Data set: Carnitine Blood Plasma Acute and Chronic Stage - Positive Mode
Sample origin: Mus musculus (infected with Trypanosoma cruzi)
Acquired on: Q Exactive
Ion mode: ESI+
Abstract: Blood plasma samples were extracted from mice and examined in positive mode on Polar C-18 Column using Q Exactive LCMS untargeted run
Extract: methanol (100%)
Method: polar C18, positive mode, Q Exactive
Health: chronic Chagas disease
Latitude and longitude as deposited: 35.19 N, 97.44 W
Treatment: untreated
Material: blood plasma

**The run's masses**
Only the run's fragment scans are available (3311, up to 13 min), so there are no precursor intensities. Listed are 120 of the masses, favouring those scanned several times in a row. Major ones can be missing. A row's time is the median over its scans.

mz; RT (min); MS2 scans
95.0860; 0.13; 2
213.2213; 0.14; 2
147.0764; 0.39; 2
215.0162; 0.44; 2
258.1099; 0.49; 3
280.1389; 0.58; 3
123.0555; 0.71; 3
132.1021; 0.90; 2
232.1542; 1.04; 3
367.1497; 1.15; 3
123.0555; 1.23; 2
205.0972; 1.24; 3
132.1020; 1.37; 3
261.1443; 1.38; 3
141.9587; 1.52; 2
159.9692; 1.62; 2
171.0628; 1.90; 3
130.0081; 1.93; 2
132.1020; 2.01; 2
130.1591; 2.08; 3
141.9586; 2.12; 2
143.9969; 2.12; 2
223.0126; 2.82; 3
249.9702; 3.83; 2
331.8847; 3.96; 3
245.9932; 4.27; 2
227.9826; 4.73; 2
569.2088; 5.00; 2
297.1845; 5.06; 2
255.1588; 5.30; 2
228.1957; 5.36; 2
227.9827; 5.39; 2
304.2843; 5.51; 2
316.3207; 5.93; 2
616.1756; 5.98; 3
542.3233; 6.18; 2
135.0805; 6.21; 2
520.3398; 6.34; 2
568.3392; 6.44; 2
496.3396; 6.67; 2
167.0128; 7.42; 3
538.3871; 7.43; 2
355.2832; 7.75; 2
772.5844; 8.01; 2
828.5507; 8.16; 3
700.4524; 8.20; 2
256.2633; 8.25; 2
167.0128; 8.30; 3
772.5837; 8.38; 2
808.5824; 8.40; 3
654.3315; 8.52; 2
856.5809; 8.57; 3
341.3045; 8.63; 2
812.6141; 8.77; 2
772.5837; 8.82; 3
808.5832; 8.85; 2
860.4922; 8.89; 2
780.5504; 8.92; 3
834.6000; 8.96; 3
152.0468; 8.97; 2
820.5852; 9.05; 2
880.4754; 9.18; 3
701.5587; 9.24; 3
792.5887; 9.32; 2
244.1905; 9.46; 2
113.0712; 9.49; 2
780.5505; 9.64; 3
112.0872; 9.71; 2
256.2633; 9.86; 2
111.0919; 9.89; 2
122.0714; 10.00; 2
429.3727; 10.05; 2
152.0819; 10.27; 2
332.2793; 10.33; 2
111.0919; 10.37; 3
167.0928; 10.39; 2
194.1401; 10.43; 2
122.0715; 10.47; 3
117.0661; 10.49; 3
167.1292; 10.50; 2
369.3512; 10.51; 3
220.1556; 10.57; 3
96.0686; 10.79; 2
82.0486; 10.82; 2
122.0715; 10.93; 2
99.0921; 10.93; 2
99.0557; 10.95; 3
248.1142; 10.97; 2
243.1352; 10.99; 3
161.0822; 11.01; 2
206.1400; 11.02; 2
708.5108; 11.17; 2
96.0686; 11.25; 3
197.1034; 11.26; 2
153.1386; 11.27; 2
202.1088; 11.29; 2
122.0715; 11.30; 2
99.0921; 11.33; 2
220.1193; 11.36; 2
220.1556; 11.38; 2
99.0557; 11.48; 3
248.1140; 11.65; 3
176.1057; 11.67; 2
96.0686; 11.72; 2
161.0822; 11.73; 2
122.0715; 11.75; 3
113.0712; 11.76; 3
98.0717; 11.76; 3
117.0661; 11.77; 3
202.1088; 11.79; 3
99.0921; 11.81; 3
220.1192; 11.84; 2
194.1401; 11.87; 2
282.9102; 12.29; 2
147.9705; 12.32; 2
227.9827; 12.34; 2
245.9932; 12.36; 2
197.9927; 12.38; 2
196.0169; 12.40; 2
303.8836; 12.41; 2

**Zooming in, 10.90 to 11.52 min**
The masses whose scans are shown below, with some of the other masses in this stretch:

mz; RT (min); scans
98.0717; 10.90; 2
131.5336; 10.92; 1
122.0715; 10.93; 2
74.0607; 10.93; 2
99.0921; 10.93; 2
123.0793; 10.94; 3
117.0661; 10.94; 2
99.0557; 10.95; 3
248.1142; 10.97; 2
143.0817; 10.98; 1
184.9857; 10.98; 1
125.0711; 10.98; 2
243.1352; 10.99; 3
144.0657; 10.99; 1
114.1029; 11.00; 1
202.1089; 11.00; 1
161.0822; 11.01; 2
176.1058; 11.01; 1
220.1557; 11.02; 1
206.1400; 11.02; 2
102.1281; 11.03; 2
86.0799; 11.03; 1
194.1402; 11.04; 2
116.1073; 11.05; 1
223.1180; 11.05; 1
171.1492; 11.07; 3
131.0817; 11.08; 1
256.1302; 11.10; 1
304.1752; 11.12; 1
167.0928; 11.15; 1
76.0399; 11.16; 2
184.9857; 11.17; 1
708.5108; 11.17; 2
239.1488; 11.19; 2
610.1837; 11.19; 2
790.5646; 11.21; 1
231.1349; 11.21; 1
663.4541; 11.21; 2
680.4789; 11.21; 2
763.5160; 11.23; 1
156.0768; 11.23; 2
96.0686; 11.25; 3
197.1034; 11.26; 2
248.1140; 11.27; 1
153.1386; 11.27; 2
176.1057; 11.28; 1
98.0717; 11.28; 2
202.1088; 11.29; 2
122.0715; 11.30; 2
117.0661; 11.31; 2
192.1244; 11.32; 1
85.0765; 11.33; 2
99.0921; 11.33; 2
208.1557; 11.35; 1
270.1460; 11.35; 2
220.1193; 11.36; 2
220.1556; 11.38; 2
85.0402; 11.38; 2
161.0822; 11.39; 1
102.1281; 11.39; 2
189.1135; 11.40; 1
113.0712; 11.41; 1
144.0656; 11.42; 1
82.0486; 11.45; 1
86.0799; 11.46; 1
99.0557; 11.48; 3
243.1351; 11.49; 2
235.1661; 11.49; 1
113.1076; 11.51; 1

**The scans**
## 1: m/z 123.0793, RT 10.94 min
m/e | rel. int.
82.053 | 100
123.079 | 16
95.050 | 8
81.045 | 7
Low-mass fragments fit 95.050 C6H7O+, 81.045 C4H5N2+. No formula scored well. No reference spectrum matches.

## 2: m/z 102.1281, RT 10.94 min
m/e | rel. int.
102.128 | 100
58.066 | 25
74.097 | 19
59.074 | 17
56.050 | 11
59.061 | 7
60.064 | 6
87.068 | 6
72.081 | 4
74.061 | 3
[M+H]+ of C6H15N; best candidate, uncertain: Triethylamine, CCN(CC)CC.
Candidates for C6H15N [M+H]+, with the chance of each: 57% Triethylamine, CCN(CC)CC; 4% N,N-dimethylbutylamine, CCCCN(C)C; 3% hexylamine, CCCCCCN; 36% other
Peak formulas, by exact mass: 58.066 C3H8N+ (loss of C3H8); 72.081 C4H10N+ (loss of C2H6); 74.097 C4H12N+ (loss of C2H4); 102.128 C6H16N+ (precursor)

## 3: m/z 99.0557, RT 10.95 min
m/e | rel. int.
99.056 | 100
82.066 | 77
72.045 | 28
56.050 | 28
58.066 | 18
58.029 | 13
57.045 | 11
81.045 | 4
C4H7N2O+; most likely C4H6N2O as [M+H]+. No structure assigned.

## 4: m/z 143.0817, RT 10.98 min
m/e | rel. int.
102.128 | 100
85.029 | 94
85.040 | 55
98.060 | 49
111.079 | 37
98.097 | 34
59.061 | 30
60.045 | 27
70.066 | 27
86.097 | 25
The ion is C6H11N2O2+.
Peak formulas, by exact mass: 59.061 C2H7N2+ (loss of C4H4O2); 60.045 C2H6NO+ (loss of C4H5NO); 70.066 C4H8N+ (loss of C2H3NO2); 85.029 C4H5O2+ (loss of C2H6N2); 85.040 C3H5N2O+ (loss of C3H6O); 98.060 C5H8NO+ (loss of CH3NO)

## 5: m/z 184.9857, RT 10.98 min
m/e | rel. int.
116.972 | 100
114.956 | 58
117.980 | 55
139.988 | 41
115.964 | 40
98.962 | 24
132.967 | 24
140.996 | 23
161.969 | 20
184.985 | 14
Reads as inorganic or metal-containing ion.

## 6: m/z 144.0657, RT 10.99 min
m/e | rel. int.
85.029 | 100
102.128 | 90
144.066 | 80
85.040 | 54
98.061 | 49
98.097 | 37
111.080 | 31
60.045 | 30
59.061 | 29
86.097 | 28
Tentative composition C6H10NO3+.

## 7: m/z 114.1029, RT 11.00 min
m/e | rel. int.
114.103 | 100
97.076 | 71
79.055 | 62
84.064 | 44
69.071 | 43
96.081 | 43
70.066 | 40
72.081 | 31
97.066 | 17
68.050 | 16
Tentative composition C5H12N3+.

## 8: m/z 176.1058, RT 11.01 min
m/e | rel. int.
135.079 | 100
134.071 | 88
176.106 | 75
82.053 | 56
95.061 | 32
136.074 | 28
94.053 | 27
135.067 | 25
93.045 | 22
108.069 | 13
Low-mass fragments fit 135.067 C6H7N4+, 134.071 C7H8N3+. No formula scored well. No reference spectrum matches.

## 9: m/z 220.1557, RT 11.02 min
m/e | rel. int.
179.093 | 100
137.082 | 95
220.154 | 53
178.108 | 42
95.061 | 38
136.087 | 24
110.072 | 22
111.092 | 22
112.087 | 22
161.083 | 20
Neutral losses: C3H6 to 178.108, C3H9N to 161.083. Low-mass fragments fit 161.083 C8H9N4+, 136.087 C7H10N3+, 112.087 C5H10N3+, 111.092 C6H11N2+, 110.072 C5H8N3+, 95.061 C5H7N2+. No formula scored well. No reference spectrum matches.

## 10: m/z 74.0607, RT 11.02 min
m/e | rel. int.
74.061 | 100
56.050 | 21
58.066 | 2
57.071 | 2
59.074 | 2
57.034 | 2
Tentative composition C3H8NO+.
Candidates for C3H7NO [M+H]+, with the chance of each: 15% 2-aminoprop-2-en-1-ol, C=C(N)CO; 11% N-Methylacetamide, CNC(C)=O; 9% Propanamide, CCC(N)=O; 8% 3-aminoprop-2-en-1-ol, NC=CCO; 7% Aminoacetone, CC(=O)CN; 50% other
Peak formulas, by exact mass: 56.050 C3H6N+ (loss of H2O); 57.034 C3H5O+ (loss of NH3); 74.061 C3H8NO+ (precursor)

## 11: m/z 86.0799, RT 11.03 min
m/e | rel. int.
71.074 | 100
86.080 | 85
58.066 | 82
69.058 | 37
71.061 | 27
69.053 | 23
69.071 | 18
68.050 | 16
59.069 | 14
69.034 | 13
Neutral losses: NH3 to 69.053. No formula scored well. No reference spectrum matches.

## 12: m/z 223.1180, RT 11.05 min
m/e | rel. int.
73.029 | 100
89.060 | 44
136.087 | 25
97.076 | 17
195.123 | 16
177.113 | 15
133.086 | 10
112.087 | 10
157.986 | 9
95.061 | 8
Likely 2-[2-[2-(2-hydroxyethoxy)ethoxy]ethoxy]ethyl formate, O=COCCOCCOCCOCCO (C9H18O6, [M+H]+).
Candidates for C9H18O6 [M+H]+, with the chance of each: 74% 2-[2-[2-(2-hydroxyethoxy)ethoxy]ethoxy]ethyl formate, O=COCCOCCOCCOCCO; 26% other
Peak formulas, by exact mass: 73.029 C3H5O2+; 89.060 C4H9O2+; 133.086 C6H13O3+ (loss of C3H6O3); 177.113 C8H17O4+ (loss of CH2O2); 195.123 C8H19O5+ (loss of CO)

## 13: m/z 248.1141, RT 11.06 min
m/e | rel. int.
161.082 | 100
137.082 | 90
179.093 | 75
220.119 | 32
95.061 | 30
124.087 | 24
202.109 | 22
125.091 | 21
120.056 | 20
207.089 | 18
Tentative composition C11H14N5O2+.
Peak formulas, by exact mass: 95.061 C5H7N2+; 120.056 C6H6N3+; 124.087 C6H10N3+; 137.082 C6H9N4+; 161.082 C8H9N4+ (loss of C3H5NO2); 179.093 C8H11N4O+ (loss of C3H3NO); 202.109 C10H12N5+ (loss of CH2O2); 207.089 C9H11N4O2+ (loss of C2H3N); 220.119 C10H14N5O+ (loss of CO)

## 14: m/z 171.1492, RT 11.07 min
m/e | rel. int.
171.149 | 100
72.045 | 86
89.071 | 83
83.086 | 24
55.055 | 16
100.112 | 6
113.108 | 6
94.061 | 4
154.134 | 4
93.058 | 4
C9H19N2O+; most likely C9H18N2O as [M+H]+. No structure assigned.
Candidates for C9H18N2O [M+H]+, with the chance of each: 28% 3-Cyclohexyl-1,1-dimethylurea, CN(C)C(=O)NC1CCCCC1; 72% other
Peak formulas, by exact mass: 55.055 C4H7+; 72.045 C3H6NO+ (loss of C6H13N); 83.086 C6H11+ (loss of C3H8N2O); 89.071 C3H9N2O+ (loss of C6H10); 100.112 C6H14N+ (loss of C3H5NO); 113.108 C6H13N2+ (loss of C3H6O); 171.149 C9H19N2O+ (precursor)

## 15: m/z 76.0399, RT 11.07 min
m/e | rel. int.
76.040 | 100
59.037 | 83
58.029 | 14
Tentative composition C2H6NO2+.
Candidates for C2H5NO2 [M+H]+, with the chance of each: 11% N,N-dihydroxyethenamine, C=CN(O)O; 8% Glycine, NCC(=O)O; 6% Nitroethane, CC[N+](=O)[O-]; 5% 2-hydroxyacetamide, NC(=O)CO; 4% Acetohydroxamic acid, CC(=O)NO; 66% other
Peak formulas, by exact mass: 58.029 C2H4NO+ (loss of H2O); 76.040 C2H6NO2+ (precursor)

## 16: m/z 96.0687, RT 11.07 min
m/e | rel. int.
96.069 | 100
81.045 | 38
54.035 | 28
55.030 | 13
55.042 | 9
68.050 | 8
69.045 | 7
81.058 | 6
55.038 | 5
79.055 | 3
Low-mass fragments fit 81.045 C4H5N2+, 69.045 C3H5N2+, 68.050 C4H6N+, 55.030 C2H3N2+, 54.035 C3H4N+. No formula scored well. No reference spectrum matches.

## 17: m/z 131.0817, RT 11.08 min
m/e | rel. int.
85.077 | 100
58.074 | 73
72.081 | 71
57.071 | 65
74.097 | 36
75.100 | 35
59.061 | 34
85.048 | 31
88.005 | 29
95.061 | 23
C5H11N2O2+; most likely C5H10N2O2 as [M+H]+. No structure assigned.
Peak formulas, by exact mass: 57.071 C4H9+ (loss of CH2N2O2); 59.061 C2H7N2+ (loss of C3H4O2); 72.081 C4H10N+ (loss of CHNO2); 85.077 C4H9N2+ (loss of CH2O2); 95.061 C5H7N2+ (loss of 2 H2O)

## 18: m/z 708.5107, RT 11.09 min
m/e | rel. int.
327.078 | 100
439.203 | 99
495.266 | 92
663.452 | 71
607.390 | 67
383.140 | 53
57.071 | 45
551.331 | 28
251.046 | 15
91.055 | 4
Low-mass fragments fit 57.071 C4H9+. Ranked ion formulas (unconfirmed): C44H71NO4P+ 0.11. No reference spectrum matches.

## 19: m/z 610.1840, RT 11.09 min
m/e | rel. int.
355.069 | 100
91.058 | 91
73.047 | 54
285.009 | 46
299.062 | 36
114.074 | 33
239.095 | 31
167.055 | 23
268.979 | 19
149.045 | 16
Reads as siloxane background ion.

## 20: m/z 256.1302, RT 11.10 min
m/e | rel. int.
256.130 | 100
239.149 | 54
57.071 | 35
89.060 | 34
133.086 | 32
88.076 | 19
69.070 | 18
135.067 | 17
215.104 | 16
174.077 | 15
Likely magnesium adduct ion: MgC10H21N4Cl+.

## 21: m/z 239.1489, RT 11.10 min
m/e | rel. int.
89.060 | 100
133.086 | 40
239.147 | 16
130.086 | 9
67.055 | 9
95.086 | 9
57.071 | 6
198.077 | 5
Likely pentaethylene glycol, OCCOCCOCCOCCOCCO (C10H22O6, [M+H]+).
Candidates for C10H22O6 [M+H]+, with the chance of each: 88% pentaethylene glycol, OCCOCCOCCOCCOCCO; 12% other
Peak formulas, by exact mass: 57.071 C4H9+; 67.055 C5H7+; 89.060 C4H9O2+; 95.086 C7H11+; 133.086 C6H13O3+; 239.147 C10H23O6+ (precursor)

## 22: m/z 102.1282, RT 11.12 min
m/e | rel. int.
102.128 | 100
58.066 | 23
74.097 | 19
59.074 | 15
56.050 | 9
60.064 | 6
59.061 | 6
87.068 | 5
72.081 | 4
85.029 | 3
[M+H]+ of C6H15N; best candidate, uncertain: Triethylamine, CCN(CC)CC. Likely class: Organonitrogen compounds.
Candidates for C6H15N [M+H]+, with the chance of each: 57% Triethylamine, CCN(CC)CC; 4% N,N-dimethylbutylamine, CCCCN(C)C; 3% hexylamine, CCCCCCN; 36% other
Peak formulas, by exact mass: 58.066 C3H8N+ (loss of C3H8); 72.081 C4H10N+ (loss of C2H6); 74.097 C4H12N+ (loss of C2H4); 102.128 C6H16N+ (precursor)

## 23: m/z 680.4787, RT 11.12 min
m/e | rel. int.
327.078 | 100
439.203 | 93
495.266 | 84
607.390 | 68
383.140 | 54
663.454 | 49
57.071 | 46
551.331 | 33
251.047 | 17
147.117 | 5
Likely Tris(2,4-di-tert-butylphenyl)phosphate, CC(C)(C)c1ccc(OP(=O)(Oc2ccc(C(C)(C)C)cc2C(C)(C)C)Oc2ccc(C(C)(C)C)cc2C(C)(C)C)c(C(C)(C)C)c1 (C42H63O4P, [M+NH4]+). Likely class: Organic phosphoric acids and derivatives.
Candidates for C42H63O4P [M+NH4]+, with the chance of each: 71% Tris(2,4-di-tert-butylphenyl)phosphate, CC(C)(C)c1ccc(OP(=O)(Oc2ccc(C(C)(C)C)cc2C(C)(C)C)Oc2ccc(C(C)(C)C)cc2C(C)(C)C)c(C(C)(C)C)c1; 29% other
Peak formulas, by exact mass: 57.071 C4H9+; 147.117 C11H15+; 251.047 C12H12O4P+; 327.078 C18H16O4P+; 383.140 C22H24O4P+; 439.203 C26H32O4P+; 495.266 C30H40O4P+; 551.331 C34H48O4P+; 663.454 C42H64O4P+ (loss of NH3)

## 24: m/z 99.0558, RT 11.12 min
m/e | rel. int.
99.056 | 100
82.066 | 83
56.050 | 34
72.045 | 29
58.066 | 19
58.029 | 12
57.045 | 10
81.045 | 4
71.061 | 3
C4H7N2O+; most likely C4H6N2O as [M+H]+. No structure assigned.

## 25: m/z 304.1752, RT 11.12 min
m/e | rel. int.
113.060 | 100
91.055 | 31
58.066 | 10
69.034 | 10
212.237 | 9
Likely C=C(C)C(=O)OCCOCCOCCOC(=O)C(=C)C (C14H22O6, [M+NH4]+). Likely class: Carboxylic acids and derivatives.
Candidates for C14H22O6 [M+NH4]+, with the chance of each: 75% C=C(C)C(=O)OCCOCCOCCOC(=O)C(=C)C; 25% other
Peak formulas, by exact mass: 69.034 C4H5O+; 91.055 C7H7+; 113.060 C6H9O2+

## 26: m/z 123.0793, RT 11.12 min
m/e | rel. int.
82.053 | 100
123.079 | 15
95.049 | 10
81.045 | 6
Neutral losses: C2H4 to 95.049. Low-mass fragments fit 95.049 C6H7O+, 81.045 C4H5N2+. No formula scored well. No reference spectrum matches.

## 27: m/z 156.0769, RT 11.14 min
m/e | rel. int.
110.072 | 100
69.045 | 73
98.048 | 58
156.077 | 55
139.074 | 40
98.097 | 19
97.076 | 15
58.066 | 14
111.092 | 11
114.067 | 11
Likely histidine, NC(Cc1c[nH]cn1)C(=O)O (C6H9N3O2, [M+H]+).
Candidates for C6H9N3O2 [M+H]+, with the chance of each: 75% histidine, NC(Cc1c[nH]cn1)C(=O)O; 25% other
Peak formulas, by exact mass: 58.066 C3H8N+ (loss of C3H2N2O2); 69.045 C3H5N2+ (loss of C3H5NO2); 97.076 C5H9N2+ (loss of CHNO2); 110.072 C5H8N3+ histidine immonium; 114.067 C4H8N3O+ (loss of C2H2O); 139.074 C6H9N3O+•; 156.077 C6H10N3O2+ (precursor)

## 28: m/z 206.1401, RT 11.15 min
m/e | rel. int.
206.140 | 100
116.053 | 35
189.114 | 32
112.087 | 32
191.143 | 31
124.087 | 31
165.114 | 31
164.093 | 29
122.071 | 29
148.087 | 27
The ion is C10H16N5+. A better scan would help confirm this.
Peak formulas, by exact mass: 112.087 C5H10N3+ (loss of C5H6N2); 122.071 C6H8N3+ (loss of C4H8N2); 124.087 C6H10N3+ (loss of C4H6N2); 148.087 C8H10N3+ (loss of C2H6N2); 164.093 C7H10N5+ (loss of C3H6); 165.114 C8H13N4+ (loss of C2H3N); 189.114 C10H13N4+ (loss of NH3); 206.140 C10H16N5+ (precursor)

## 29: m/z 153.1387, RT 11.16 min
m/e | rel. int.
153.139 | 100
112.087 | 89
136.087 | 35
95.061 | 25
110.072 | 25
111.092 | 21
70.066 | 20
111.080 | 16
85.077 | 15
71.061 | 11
Tentative composition C9H17N2+.

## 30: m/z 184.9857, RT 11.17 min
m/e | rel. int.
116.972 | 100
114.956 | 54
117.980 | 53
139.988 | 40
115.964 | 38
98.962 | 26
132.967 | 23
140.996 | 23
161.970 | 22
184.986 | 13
Reads as inorganic or metal-containing ion.

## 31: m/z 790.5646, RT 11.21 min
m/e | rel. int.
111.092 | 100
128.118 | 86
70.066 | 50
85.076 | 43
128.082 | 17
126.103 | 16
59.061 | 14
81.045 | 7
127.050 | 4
Low-mass fragments fit 128.118 C6H14N3+, 128.082 C5H10N3O+, 126.103 C6H12N3+, 111.092 C6H11N2+, 85.076 C4H9N2+, 81.045 C4H5N2+, 70.066 C4H8N+, 59.061 C2H7N2+. No formula scored well. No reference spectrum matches.

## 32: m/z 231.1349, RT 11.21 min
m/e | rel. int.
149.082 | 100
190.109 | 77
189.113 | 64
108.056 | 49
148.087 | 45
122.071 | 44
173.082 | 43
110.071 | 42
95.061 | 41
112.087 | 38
Low-mass fragments fit 148.087 C8H10N3+, 122.071 C6H8N3+, 112.087 C5H10N3+, 110.071 C5H8N3+, 108.056 C5H6N3+, 95.061 C5H7N2+. Ranked ion formulas (unconfirmed): C11H15N6+ 0.48. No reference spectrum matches.

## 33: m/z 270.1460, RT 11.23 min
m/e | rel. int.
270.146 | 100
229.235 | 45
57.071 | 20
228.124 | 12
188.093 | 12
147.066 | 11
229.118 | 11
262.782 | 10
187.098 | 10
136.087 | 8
Tentative composition C13H16N7+. A better scan would help confirm this.

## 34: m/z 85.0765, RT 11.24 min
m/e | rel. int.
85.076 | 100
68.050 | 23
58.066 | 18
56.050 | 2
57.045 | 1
C4H9N2+; most likely C4H8N2 as [M+H]+. No structure assigned.
Candidates for C4H8N2 [M+H]+, with the chance of each: 11% 4-aminobutanenitrile, N#CCCCN; 4% 2-methylpropane-1,3-diimine, CC(C=N)C=N; 85% other
Peak formulas, by exact mass: 56.050 C3H6N+ (loss of CH3N); 57.045 C2H5N2+ (loss of C2H4); 58.066 C3H8N+ (loss of HCN); 68.050 C4H6N+ (loss of NH3); 85.076 C4H9N2+ (precursor)

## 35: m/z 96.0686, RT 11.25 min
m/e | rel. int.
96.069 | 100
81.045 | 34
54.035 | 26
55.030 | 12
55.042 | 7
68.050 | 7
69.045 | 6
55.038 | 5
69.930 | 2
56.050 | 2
Low-mass fragments fit 81.045 C4H5N2+, 69.045 C3H5N2+, 68.050 C4H6N+, 55.030 C2H3N2+, 54.035 C3H4N+. No formula scored well. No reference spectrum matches.

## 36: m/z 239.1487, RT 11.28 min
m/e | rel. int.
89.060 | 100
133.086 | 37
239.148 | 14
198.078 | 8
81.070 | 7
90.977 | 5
Likely pentaethylene glycol, OCCOCCOCCOCCOCCO (C10H22O6, [M+H]+). Likely class: Organooxygen compounds.
Candidates for C10H22O6 [M+H]+, with the chance of each: 88% pentaethylene glycol, OCCOCCOCCOCCOCCO; 12% other
Peak formulas, by exact mass: 81.070 C6H9+; 89.060 C4H9O2+; 133.086 C6H13O3+; 239.148 C10H23O6+ (precursor)

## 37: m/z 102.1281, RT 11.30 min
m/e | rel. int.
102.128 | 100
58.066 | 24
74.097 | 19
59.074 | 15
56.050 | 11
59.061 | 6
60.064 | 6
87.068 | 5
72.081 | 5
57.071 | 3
[M+H]+ of C6H15N; best candidate, uncertain: Triethylamine, CCN(CC)CC. Likely class: Organonitrogen compounds.
Candidates for C6H15N [M+H]+, with the chance of each: 58% Triethylamine, CCN(CC)CC; 4% N,N-dimethylbutylamine, CCCCN(C)C; 3% hexylamine, CCCCCCN; 35% other
Peak formulas, by exact mass: 57.071 C4H9+ (loss of C2H7N); 58.066 C3H8N+ (loss of C3H8); 72.081 C4H10N+ (loss of C2H6); 74.097 C4H12N+ (loss of C2H4); 102.128 C6H16N+ (precursor)

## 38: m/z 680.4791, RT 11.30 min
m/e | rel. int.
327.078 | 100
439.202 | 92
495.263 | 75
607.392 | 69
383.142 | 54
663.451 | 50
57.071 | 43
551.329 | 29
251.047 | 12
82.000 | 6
Likely Tris(2,4-di-tert-butylphenyl)phosphate, CC(C)(C)c1ccc(OP(=O)(Oc2ccc(C(C)(C)C)cc2C(C)(C)C)Oc2ccc(C(C)(C)C)cc2C(C)(C)C)c(C(C)(C)C)c1 (C42H63O4P, [M+NH4]+).
Candidates for C42H63O4P [M+NH4]+, with the chance of each: 70% Tris(2,4-di-tert-butylphenyl)phosphate, CC(C)(C)c1ccc(OP(=O)(Oc2ccc(C(C)(C)C)cc2C(C)(C)C)Oc2ccc(C(C)(C)C)cc2C(C)(C)C)c(C(C)(C)C)c1; 30% other
Peak formulas, by exact mass: 57.071 C4H9+; 251.047 C12H12O4P+; 327.078 C18H16O4P+; 383.142 C22H24O4P+; 551.329 C34H48O4P+; 607.392 C38H56O4P+ (loss of C4H11N)

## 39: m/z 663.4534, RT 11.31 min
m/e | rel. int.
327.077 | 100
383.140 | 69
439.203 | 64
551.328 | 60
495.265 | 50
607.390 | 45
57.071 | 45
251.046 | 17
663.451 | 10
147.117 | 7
Appears at about the same time as scan 23, and together they fit one molecule, C42H63O4P, as [M+NH4]+ there and [M+H]+ here. From this scan alone: Low-mass fragments fit 147.117 C11H15+, 57.071 C4H9+. No formula scored well. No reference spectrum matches.

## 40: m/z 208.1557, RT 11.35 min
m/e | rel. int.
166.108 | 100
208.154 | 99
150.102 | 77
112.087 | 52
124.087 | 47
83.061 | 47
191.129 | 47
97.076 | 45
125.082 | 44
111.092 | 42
Neutral losses: NH3 to 191.129, C3H6 to 166.108. Low-mass fragments fit 125.082 C5H9N4+, 124.087 C6H10N3+, 112.087 C5H10N3+, 111.092 C6H11N2+, 97.076 C5H9N2+, 83.061 C4H7N2+. No formula scored well. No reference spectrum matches.

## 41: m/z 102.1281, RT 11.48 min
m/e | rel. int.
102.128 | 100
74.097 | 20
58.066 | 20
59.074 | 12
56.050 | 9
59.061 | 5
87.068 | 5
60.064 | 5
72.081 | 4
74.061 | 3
[M+H]+ of C6H15N; best candidate, uncertain: Triethylamine, CCN(CC)CC.
Candidates for C6H15N [M+H]+, with the chance of each: 58% Triethylamine, CCN(CC)CC; 4% N,N-dimethylbutylamine, CCCCN(C)C; 3% hexylamine, CCCCCCN; 35% other
Peak formulas, by exact mass: 58.066 C3H8N+ (loss of C3H8); 72.081 C4H10N+ (loss of C2H6); 74.097 C4H12N+ (loss of C2H4); 102.128 C6H16N+ (precursor)

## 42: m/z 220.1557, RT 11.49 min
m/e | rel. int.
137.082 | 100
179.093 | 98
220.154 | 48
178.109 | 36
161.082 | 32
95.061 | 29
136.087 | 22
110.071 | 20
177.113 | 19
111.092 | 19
Tentative composition C11H18N5+.
Peak formulas, by exact mass: 95.061 C5H7N2+; 110.071 C5H8N3+; 111.092 C6H11N2+; 136.087 C7H10N3+ (loss of C4H8N2); 137.082 C6H9N4+ (loss of C5H9N); 161.082 C8H9N4+ (loss of C3H9N); 178.109 C8H12N5+ (loss of C3H6); 220.154 C11H18N5+ (precursor)

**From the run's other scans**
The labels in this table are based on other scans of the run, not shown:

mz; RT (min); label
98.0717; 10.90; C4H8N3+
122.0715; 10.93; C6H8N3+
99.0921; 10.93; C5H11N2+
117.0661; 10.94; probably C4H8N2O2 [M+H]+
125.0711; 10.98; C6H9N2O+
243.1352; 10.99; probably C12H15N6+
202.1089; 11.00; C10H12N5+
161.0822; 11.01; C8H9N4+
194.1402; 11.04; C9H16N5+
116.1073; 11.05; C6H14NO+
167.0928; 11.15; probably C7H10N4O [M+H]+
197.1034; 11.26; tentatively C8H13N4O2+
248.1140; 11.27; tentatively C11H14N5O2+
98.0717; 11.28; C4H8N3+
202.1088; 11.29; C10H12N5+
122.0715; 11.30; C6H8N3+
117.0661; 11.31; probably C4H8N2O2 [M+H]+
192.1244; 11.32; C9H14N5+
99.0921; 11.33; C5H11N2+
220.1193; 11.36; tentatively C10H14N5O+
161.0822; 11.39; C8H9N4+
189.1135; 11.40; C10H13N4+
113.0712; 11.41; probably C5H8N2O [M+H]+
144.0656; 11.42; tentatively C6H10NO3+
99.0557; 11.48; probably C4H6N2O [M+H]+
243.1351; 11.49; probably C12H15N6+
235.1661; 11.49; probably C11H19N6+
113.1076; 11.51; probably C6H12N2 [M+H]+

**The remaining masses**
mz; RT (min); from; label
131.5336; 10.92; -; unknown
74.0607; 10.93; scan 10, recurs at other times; tentatively C3H8NO+ (perhaps background, or a peak's tail)
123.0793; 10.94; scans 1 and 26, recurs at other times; unknown (perhaps background, or a peak's tail)
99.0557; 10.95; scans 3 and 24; probably C4H6N2O [M+H]+
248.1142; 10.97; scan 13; tentatively C11H14N5O2+
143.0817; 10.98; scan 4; C6H11N2O2+
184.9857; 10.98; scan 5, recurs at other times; probably an inorganic or metal-containing ion (perhaps background, or a peak's tail)
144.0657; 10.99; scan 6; tentatively C6H10NO3+
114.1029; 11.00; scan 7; tentatively C5H12N3+
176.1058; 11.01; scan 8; unknown
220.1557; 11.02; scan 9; unknown
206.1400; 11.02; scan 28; probably C10H16N5+
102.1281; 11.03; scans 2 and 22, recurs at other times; tentatively Triethylamine, C6H15N [M+H]+, usually a lab contaminant (perhaps background, or a peak's tail)
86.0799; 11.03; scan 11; unknown
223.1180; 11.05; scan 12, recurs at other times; likely 2-[2-[2-(2-hydroxyethoxy)ethoxy]ethoxy]ethyl formate, C9H18O6 [M+H]+, usually a lab contaminant (perhaps background, or a peak's tail)
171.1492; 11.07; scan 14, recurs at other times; probably C9H18N2O [M+H]+ (perhaps background, or a peak's tail)
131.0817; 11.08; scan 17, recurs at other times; probably C5H10N2O2 [M+H]+ (perhaps background, or a peak's tail)
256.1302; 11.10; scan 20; probably a magnesium adduct ion
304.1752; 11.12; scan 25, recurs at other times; likely C=C(C)C(=O)OCCOCCOCCOC(=O)C(=C)C, C14H22O6 [M+NH4]+, usually a lab contaminant (perhaps background, or a peak's tail)
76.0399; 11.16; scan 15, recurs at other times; tentatively C2H6NO2+ (perhaps background, or a peak's tail)
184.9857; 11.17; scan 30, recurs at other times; probably an inorganic or metal-containing ion (perhaps background, or a peak's tail)
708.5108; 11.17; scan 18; unknown
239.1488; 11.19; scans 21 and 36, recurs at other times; likely pentaethylene glycol, C10H22O6 [M+H]+, usually a lab contaminant (perhaps background, or a peak's tail)
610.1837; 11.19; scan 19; probably a siloxane background ion
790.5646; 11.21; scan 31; unknown
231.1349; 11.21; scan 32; unknown
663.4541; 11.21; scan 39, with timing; probably [M+H]+ of the molecule that gives 680.4789 (likely Tris(2,4-di-tert-butylphenyl)phosphate), usually a lab contaminant
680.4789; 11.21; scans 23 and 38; likely Tris(2,4-di-tert-butylphenyl)phosphate, C42H63O4P [M+NH4]+, usually a lab contaminant
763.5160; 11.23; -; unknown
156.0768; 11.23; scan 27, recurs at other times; likely histidine, C6H9N3O2 [M+H]+ (perhaps background, or a peak's tail)
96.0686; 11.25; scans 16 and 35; unknown
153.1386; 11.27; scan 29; tentatively C9H17N2+
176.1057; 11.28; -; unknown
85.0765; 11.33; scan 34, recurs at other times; probably C4H8N2 [M+H]+ (perhaps background, or a peak's tail)
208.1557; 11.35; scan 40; unknown
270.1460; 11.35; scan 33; tentatively C13H16N7+
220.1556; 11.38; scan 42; tentatively C11H18N5+
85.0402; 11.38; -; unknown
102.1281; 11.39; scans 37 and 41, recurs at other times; tentatively Triethylamine, C6H15N [M+H]+, usually a lab contaminant (perhaps background, or a peak's tail)
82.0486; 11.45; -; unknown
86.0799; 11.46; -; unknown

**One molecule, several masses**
- At 11.21 min, 2 masses probably come from one molecule, likely Tris(2,4-di-tert-butylphenyl)phosphate (C42H63O4P), usually a lab contaminant: 680.4789 [M+NH4]+ and 663.4541 [M+H]+.